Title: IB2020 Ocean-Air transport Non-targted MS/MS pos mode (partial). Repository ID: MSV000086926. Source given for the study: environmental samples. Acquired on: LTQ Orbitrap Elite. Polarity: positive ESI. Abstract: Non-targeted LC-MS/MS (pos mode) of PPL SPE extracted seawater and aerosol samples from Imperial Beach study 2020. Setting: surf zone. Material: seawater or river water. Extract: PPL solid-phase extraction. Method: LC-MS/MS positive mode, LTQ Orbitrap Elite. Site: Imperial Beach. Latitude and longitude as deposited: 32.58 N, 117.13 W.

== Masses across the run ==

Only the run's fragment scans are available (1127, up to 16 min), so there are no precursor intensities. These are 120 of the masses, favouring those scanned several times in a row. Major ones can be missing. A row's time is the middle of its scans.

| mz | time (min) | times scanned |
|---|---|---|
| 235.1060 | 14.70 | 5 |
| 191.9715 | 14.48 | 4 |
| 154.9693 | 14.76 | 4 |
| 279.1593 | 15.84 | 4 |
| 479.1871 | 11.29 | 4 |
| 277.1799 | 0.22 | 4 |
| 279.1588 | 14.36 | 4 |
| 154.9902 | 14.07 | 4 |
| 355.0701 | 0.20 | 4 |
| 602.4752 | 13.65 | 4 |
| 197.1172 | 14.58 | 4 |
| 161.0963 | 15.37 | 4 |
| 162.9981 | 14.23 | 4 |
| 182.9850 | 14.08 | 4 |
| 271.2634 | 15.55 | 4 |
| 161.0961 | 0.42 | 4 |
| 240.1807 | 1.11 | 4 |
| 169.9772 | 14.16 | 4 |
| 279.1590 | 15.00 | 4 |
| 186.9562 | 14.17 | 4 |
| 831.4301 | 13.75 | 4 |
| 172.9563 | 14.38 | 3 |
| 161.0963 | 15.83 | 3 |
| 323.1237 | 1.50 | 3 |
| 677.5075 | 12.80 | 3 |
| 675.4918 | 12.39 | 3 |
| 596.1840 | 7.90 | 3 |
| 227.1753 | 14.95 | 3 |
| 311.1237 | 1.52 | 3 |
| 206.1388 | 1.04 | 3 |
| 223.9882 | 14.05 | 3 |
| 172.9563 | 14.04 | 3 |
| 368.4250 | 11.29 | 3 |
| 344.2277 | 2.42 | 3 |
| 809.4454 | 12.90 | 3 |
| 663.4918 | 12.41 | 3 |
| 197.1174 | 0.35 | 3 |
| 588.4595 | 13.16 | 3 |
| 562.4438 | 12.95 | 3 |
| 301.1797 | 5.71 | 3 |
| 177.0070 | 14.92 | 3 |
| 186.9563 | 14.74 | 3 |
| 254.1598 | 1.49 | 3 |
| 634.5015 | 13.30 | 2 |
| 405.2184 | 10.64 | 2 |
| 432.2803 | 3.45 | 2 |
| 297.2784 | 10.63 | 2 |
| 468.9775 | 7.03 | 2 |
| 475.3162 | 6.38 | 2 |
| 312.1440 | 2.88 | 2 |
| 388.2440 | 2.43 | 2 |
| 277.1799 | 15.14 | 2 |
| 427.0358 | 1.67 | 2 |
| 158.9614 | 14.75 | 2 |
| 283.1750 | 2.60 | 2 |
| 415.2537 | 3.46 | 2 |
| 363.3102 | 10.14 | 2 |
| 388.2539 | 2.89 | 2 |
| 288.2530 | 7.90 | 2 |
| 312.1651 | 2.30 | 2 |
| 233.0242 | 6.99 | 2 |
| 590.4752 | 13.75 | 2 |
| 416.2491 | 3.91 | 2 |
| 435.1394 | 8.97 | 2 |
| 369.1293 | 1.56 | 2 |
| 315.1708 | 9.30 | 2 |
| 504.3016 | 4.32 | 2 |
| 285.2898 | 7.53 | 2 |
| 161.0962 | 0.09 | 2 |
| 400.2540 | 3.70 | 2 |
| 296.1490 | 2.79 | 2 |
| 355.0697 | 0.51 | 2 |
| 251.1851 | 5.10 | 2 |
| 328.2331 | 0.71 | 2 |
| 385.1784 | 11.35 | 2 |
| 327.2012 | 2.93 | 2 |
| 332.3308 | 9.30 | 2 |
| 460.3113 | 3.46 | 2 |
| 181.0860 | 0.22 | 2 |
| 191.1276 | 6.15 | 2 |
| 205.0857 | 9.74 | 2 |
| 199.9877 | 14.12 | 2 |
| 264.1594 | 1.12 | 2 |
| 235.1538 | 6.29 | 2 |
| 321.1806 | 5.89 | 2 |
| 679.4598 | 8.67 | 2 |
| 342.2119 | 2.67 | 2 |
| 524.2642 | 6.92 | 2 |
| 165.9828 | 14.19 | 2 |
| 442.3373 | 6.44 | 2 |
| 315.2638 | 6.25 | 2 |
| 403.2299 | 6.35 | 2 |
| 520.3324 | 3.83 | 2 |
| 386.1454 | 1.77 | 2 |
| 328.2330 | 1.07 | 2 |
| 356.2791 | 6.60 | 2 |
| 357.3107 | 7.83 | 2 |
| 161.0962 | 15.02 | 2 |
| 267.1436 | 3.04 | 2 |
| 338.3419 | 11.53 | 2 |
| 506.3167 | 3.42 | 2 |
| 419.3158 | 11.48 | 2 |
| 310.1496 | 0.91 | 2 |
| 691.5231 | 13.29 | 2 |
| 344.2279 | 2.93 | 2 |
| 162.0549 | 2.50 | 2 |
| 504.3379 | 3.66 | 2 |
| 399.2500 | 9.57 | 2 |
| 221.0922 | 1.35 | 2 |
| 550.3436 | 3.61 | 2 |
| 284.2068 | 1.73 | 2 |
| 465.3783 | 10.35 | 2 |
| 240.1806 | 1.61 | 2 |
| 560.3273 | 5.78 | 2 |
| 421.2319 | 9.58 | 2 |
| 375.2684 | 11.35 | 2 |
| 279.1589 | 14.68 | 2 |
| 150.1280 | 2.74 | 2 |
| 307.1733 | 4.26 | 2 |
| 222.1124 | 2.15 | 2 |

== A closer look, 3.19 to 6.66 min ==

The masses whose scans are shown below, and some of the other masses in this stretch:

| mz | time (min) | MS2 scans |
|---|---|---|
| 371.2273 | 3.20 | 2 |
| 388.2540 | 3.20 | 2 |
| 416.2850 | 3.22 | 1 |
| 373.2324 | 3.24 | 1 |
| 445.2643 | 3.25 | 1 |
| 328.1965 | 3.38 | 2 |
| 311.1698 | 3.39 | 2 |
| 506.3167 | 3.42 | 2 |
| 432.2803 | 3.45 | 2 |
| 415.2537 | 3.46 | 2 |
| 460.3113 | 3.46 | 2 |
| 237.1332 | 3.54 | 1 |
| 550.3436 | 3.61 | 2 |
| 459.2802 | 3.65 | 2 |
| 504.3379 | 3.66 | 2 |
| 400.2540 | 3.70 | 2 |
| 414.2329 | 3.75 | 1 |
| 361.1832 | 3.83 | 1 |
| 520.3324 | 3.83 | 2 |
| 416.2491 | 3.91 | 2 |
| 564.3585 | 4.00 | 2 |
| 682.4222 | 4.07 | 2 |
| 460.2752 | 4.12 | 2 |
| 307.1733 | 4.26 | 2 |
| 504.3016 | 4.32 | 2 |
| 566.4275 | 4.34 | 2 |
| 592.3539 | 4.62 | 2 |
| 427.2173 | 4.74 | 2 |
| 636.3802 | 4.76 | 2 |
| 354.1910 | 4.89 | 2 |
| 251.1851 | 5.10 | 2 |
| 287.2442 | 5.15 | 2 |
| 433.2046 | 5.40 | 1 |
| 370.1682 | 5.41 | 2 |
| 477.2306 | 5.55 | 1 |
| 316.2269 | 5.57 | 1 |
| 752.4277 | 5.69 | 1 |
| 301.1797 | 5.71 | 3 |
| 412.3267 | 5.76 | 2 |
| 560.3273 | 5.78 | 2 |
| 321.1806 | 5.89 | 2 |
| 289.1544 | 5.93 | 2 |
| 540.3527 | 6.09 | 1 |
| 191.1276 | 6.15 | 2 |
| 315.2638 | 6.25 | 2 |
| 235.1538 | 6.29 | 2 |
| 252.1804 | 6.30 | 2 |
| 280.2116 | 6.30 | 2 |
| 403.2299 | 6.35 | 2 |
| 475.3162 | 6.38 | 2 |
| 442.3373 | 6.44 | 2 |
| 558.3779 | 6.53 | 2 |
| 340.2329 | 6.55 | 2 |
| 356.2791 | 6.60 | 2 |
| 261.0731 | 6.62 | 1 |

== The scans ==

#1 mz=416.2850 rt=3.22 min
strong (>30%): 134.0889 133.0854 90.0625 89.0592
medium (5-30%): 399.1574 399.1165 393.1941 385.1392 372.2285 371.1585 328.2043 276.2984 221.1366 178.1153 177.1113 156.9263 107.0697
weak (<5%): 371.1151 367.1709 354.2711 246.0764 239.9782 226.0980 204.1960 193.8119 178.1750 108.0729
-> Ion C18H42NO9+, likely [M+NH4]+ of C18H38O9; structure open. Estimated probability 0.77.
Fragment ions:
m/z 89.0592 C4H9O2+
m/z 107.0697 C4H11O3+
m/z 133.0854 C6H13O3+
m/z 177.1113 C8H17O4+
m/z 204.1960 C11H26NO2+
m/z 221.1366 C10H21O5+
Candidates for C18H38O9 [M+NH4]+, with the chance of each:
3,6,9,12,15,18,21,24-octaoxahexacosan-1-ol, CCOCCOCCOCCOCCOCCOCCOCCOCCO 0.48
OCCOCCOCCOCCCCOCCOCCOCCOCCO 0.06
other 0.46

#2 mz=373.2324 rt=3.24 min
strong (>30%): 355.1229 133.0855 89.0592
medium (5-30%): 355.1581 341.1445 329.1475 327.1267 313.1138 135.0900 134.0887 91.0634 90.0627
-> Small ions: 133.0855 C6H13O3+, 89.0592 C4H9O2+. No formula scored well. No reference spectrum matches.

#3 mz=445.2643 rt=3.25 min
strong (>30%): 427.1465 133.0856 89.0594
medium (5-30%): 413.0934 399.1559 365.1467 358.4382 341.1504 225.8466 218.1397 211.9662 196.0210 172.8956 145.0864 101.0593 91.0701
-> Ion C19H41O11+, likely [M+H]+ of C19H40O11; structure open. Estimated probability 0.91. Class: Glycerolipids. This scan alone may not settle the call.
Fragment ions:
m/z 89.0594 C4H9O2+
m/z 101.0593 C5H9O2+
m/z 133.0856 C6H13O3+

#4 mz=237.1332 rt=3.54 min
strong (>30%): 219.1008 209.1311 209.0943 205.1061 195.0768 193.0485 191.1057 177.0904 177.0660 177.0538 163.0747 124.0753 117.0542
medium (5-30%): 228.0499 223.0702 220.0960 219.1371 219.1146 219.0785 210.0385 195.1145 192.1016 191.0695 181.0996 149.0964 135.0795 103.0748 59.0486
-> The ion is C10H21O6+. This scan alone may not settle the call.

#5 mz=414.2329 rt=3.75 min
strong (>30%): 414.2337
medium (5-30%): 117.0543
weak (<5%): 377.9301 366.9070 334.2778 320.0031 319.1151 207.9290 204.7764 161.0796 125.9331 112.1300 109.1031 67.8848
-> The ion is C17H36NO10+. This scan alone may not settle the call.

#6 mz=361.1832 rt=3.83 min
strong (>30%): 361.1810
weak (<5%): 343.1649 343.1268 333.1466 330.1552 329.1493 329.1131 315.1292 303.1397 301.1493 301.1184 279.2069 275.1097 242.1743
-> Tentative composition C15H30NaO8+. Another ion of the same compound would help confirm this.

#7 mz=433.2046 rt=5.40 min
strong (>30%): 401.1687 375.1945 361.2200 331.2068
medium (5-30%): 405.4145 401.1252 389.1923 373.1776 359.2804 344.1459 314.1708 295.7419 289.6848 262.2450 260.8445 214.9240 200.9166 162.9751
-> Tentative composition C18H34NaO10+. Another ion of the same compound would help confirm this.

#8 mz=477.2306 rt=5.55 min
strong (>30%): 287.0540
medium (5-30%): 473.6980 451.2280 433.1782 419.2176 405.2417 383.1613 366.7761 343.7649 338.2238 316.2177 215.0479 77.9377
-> The ion is C20H38NaO11+. Another ion of the same compound would help confirm this.

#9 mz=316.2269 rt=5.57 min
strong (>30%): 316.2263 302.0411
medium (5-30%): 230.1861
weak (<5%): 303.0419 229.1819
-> Tentative composition C20H30NO2+.

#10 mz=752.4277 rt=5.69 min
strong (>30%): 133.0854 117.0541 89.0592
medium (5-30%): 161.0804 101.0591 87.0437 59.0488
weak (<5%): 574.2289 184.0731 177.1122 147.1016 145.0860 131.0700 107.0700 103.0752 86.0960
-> [M+NH4]+ of C32H62O18; best candidate, uncertain: COC(=O)COCCOCCOCCOCCOCCOCCOCCOCCOCCOCCOCCOCCOCCOCC(=O)OC. Estimated probability 0.59.
Fragment ions:
m/z 59.0488 C3H7O+
m/z 87.0437 C4H7O2+
m/z 89.0592 C4H9O2+
m/z 101.0591 C5H9O2+
m/z 117.0541 C5H9O3+
m/z 131.0700 C6H11O3+
m/z 133.0854 C6H13O3+
m/z 161.0804 C7H13O4+
m/z 177.1122 C8H17O4+
Candidates for C32H62O18 [M+NH4]+, with the chance of each:
COC(=O)COCCOCCOCCOCCOCCOCCOCCOCCOCCOCCOCCOCCOCCOCC(=O)OC 0.59
O=C(O)CCOCCOCCOCCOCCOCCOCCOCCOCCOCCOCCOCCOCCOCCOCCC(=O)O 0.11
other 0.30

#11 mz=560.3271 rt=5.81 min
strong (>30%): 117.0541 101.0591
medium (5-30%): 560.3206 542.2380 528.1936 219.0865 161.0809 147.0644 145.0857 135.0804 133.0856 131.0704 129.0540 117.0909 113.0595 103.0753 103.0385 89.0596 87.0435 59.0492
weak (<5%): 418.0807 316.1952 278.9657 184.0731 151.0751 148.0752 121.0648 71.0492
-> Tentative composition C24H50NO13+. This spectrum alone may not be enough to confirm it. Estimated probability 0.54.
Fragment ions:
m/z 59.0492 C3H7O+
m/z 71.0492 C4H7O+
m/z 87.0435 C4H7O2+
m/z 89.0596 C4H9O2+
m/z 101.0591 C5H9O2+
m/z 103.0385 C4H7O3+
m/z 103.0753 C5H11O2+
m/z 113.0595 C6H9O2+
m/z 117.0541 C5H9O3+
m/z 117.0909 C6H13O2+
m/z 121.0648 C8H9O+
m/z 129.0540 C6H9O3+
m/z 131.0704 C6H11O3+
m/z 133.0856 C6H13O3+
m/z 135.0804 C9H11O+
m/z 145.0857 C7H13O3+
m/z 147.0644 C6H11O4+
m/z 161.0809 C7H13O4+
m/z 560.3206 C24H50NO13+ (precursor)

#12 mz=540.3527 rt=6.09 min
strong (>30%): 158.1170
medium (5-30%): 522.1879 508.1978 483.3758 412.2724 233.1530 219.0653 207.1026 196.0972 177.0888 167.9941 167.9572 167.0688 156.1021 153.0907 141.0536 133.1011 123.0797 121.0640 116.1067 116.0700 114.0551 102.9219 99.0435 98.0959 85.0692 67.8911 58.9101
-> Ion C29H50NO8+, likely [M+H]+ of C29H49NO8; structure open. Estimated probability 0.81.
Fragment ions:
m/z 98.0959 C6H12N+
m/z 99.0435 C5H7O2+
m/z 114.0551 C5H8NO2+
m/z 116.0700 C5H10NO2+
m/z 116.1067 C6H14NO+
m/z 121.0640 C8H9O+
m/z 123.0797 C8H11O+
m/z 133.1011 C10H13+
m/z 141.0536 C7H9O3+
m/z 153.0907 C9H13O2+
m/z 156.1021 C8H14NO2+
m/z 158.1170 C8H16NO2+
m/z 167.0688 C9H11O3+
m/z 219.0653 C12H11O4+
m/z 233.1530 C15H21O2+
Candidates for C29H49NO8 [M+H]+, with the chance of each:
Erythralosamine, CCC1OC(=O)C(C)C(O)C(C)C(OC2OC(C)CC(N(C)C)C2O)C2(C)CC(C)C3(OC1(C)C=C3C)O2 0.20
CCC1OC(=O)C=CC(C)C(OC2OC(C)CC(N(C)C)C2O)C(C)CC(C)C(=O)C=CC(O)C(O)C1C (in silico) 0.04
other 0.76

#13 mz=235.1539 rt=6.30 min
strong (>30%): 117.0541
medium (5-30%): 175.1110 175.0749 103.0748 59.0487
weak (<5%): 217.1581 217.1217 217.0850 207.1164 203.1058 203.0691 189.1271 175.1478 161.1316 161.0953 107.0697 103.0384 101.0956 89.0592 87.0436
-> Tentatively methyl 2-[2-(2-butoxyethoxy)ethoxy]acetate, CCCCOCCOCCOCC(=O)OC or a related isomer (C11H22O5, [M+H]+). Estimated probability 0.51.
Fragment ions:
m/z 59.0487 C3H7O+
m/z 103.0748 C5H11O2+
m/z 107.0697 C4H11O3+
m/z 117.0541 C5H9O3+
Candidates for C11H22O5 [M+H]+, with the chance of each:
methyl 2-[2-(2-butoxyethoxy)ethoxy]acetate, CCCCOCCOCCOCC(=O)OC 0.38
other 0.62

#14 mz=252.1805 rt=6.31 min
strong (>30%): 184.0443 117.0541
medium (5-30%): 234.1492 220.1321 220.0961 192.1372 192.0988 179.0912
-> Comes out with scan 13, and the two masses fit one molecule, C11H22O5, as [M+H]+ there and [M+NH4]+ here. The ion is then C11H26NO5+.

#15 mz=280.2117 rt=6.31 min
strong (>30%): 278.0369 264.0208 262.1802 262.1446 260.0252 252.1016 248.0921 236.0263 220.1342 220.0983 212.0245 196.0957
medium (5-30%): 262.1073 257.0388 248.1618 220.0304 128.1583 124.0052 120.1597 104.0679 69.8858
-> Tentative composition C13H30NO5+. Another ion of the same compound would help confirm this.

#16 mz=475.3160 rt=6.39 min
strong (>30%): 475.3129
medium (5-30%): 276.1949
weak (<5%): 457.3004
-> Ion C27H43N2O5+, likely [M+H]+ of C27H42N2O5; structure open. Estimated probability 0.78.
Fragment ions:
m/z 276.1949 C17H26NO2+
m/z 475.3129 C27H43N2O5+ (precursor)
Candidates for C27H42N2O5 [M+H]+, with the chance of each:
COc1ccc(CCNC(=O)C(C)C2CCC3(C)CCC(NC(C)=O)C(C)C3C2O)cc1OC 0.20
COC(C(=O)NC(C(=O)N(C)C(C=C(C)C(=O)O)C(C)C)C(C)(C)C)C(C)(C)c1ccccc1 0.04
other 0.76

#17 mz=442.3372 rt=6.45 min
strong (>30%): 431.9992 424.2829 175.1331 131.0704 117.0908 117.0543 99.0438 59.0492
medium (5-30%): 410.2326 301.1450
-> [M+NH4]+ of C21H44O8, probably PPG (7), CC(O)COC(C)COC(C)COC(C)COC(C)COC(C)COC(C)CO. Estimated probability 0.86.
Fragment ions:
m/z 59.0492 C3H7O+
m/z 99.0438 C5H7O2+
m/z 117.0543 C5H9O3+
m/z 117.0908 C6H13O2+
m/z 131.0704 C6H11O3+
m/z 175.1331 C9H19O3+
Candidates for C21H44O8 [M+NH4]+, with the chance of each:
PPG (7), CC(O)COC(C)COC(C)COC(C)COC(C)COC(C)COC(C)CO 0.86
other 0.14

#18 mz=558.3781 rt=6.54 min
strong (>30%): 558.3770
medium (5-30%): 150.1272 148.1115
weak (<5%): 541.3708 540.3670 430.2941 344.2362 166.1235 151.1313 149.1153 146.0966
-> Small ions: 150.1272 C10H16N+, 148.1115 C10H14N+. No formula scored well. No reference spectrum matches.

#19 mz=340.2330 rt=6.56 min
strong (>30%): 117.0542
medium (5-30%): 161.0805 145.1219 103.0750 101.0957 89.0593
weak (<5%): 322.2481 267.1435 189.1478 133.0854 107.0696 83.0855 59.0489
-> [M+NH4]+ of C15H30O7, probably CCCCOCCOCCOCCOCCOCC(=O)OC. Estimated probability 0.73.
Fragment ions:
m/z 89.0593 C4H9O2+
m/z 101.0957 C6H13O+ (piece *CCOCCCC)
m/z 103.0750 C5H11O2+
m/z 117.0542 C5H9O3+ (piece *CCOCC(=O)OC)
m/z 133.0854 C6H13O3+
m/z 145.1219 C8H17O2+ (piece *CCOCCOCCCC)
m/z 161.0805 C7H13O4+ (piece *CCOCCOCC(=O)OC)
Candidates for C15H30O7 [M+NH4]+, with the chance of each:
CCCCOCCOCCOCCOCCOCC(=O)OC 0.73
other 0.27

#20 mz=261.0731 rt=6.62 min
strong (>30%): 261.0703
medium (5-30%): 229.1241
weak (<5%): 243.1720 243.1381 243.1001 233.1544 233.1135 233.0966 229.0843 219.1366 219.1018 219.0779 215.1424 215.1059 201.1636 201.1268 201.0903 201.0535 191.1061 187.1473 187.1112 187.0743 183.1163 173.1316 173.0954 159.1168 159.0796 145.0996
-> No formula scored well. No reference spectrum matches.

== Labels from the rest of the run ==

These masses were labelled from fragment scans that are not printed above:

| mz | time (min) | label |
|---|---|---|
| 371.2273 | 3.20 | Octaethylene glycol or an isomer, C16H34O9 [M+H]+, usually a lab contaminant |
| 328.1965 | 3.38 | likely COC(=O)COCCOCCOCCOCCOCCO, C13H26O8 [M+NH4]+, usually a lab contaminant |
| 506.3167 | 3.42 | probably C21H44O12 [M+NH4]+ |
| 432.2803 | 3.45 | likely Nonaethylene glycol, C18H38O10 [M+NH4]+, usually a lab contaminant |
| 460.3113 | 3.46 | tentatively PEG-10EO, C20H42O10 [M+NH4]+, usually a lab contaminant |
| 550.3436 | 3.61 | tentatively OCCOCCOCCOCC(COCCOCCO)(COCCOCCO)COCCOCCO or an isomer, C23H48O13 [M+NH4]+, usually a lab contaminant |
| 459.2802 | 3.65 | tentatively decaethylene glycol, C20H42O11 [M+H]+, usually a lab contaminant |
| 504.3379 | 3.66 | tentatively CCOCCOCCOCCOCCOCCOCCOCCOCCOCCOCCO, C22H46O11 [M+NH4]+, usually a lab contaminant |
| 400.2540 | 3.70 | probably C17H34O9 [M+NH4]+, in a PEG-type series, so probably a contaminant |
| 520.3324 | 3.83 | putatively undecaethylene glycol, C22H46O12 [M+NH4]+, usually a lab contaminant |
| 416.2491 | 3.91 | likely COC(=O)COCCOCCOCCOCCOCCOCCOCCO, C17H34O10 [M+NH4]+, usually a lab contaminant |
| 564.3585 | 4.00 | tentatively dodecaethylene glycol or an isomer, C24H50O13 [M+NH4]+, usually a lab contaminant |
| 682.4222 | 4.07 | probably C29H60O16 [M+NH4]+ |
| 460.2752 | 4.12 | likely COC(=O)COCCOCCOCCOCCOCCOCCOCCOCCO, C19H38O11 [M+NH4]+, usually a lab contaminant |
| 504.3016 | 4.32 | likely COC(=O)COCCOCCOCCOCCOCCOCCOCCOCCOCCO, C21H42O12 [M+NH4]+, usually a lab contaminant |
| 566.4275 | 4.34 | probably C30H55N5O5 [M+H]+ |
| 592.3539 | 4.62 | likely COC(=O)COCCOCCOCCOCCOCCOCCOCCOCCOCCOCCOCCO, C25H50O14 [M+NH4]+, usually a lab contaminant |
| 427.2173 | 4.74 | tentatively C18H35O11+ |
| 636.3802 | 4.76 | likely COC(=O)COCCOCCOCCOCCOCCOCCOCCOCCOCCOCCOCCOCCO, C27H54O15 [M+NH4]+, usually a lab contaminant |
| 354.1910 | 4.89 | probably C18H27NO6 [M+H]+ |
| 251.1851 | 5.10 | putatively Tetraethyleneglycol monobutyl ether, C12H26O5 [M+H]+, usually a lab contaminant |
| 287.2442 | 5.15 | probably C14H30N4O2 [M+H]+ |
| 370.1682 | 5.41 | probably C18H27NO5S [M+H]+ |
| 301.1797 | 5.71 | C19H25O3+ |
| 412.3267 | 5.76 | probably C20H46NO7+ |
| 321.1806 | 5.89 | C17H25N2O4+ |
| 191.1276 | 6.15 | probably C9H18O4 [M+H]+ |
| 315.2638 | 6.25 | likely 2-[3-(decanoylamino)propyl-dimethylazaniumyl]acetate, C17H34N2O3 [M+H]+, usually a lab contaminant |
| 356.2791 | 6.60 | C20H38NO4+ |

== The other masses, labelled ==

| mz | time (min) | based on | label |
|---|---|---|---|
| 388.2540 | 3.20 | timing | probably [M+NH4]+ of the molecule that gives 371.2273 (Octaethylene glycol or an isomer), usually a lab contaminant |
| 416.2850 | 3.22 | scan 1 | probably C18H38O9 [M+NH4]+, in a PEG-type series, so probably a contaminant |
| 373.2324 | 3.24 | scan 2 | not assigned |
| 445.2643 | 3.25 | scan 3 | probably C19H40O11 [M+H]+ |
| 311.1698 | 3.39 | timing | probably [M+H]+ of the molecule that gives 328.1965 (likely COC(=O)COCCOCCOCCOCCOCCO), usually a lab contaminant |
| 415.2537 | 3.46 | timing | probably [M+H]+ of the molecule that gives 432.2803 (likely Nonaethylene glycol), usually a lab contaminant |
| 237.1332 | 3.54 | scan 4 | probably C10H21O6+ |
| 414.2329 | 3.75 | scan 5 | probably C17H36NO10+ |
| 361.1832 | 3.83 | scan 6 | tentatively C15H30NaO8+ |
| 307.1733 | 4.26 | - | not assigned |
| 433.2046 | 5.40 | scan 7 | tentatively C18H34NaO10+ |
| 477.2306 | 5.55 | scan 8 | probably C20H38NaO11+ |
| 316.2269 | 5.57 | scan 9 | tentatively C20H30NO2+ |
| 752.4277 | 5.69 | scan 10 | tentatively COC(=O)COCCOCCOCCOCCOCCOCCOCCOCCOCCOCCOCCOCCOCCOCC(=O)OC, C32H62O18 [M+NH4]+, usually a lab contaminant |
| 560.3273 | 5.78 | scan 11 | tentatively C24H50NO13+ |
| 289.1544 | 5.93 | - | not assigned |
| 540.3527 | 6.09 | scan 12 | probably C29H49NO8 [M+H]+ |
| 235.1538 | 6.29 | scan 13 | tentatively methyl 2-[2-(2-butoxyethoxy)ethoxy]acetate or an isomer, C11H22O5 [M+H]+, usually a lab contaminant |
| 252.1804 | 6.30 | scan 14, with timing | probably [M+NH4]+ of the molecule that gives 235.1538 (tentatively methyl 2-[2-(2-butoxyethoxy)ethoxy]acetate or an isomer), usually a lab contaminant |
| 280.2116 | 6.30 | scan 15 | tentatively C13H30NO5+ |
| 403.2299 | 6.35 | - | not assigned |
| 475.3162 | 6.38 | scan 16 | probably C27H42N2O5 [M+H]+ |
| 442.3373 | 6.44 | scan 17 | likely PPG (7), C21H44O8 [M+NH4]+, usually a lab contaminant |
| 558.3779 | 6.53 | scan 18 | not assigned |
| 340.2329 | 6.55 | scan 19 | likely CCCCOCCOCCOCCOCCOCC(=O)OC, C15H30O7 [M+NH4]+, usually a lab contaminant |
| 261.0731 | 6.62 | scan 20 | not assigned |

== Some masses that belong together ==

- At 3.20 min, 2 masses probably come from one molecule, Octaethylene glycol or an isomer (C16H34O9), usually a lab contaminant: 371.2273 [M+H]+ and 388.2540 [M+NH4]+.
- At 3.38 min, 2 masses probably come from one molecule, likely COC(=O)COCCOCCOCCOCCOCCO (C13H26O8), usually a lab contaminant: 328.1965 [M+NH4]+ and 311.1698 [M+H]+.
- At 3.45 min, 2 masses probably come from one molecule, likely Nonaethylene glycol (C18H38O10), usually a lab contaminant: 432.2803 [M+NH4]+ and 415.2537 [M+H]+.
- At 6.29 min, 2 masses probably come from one molecule, tentatively methyl 2-[2-(2-butoxyethoxy)ethoxy]acetate or an isomer (C11H22O5), usually a lab contaminant: 235.1538 [M+H]+ and 252.1804 [M+NH4]+.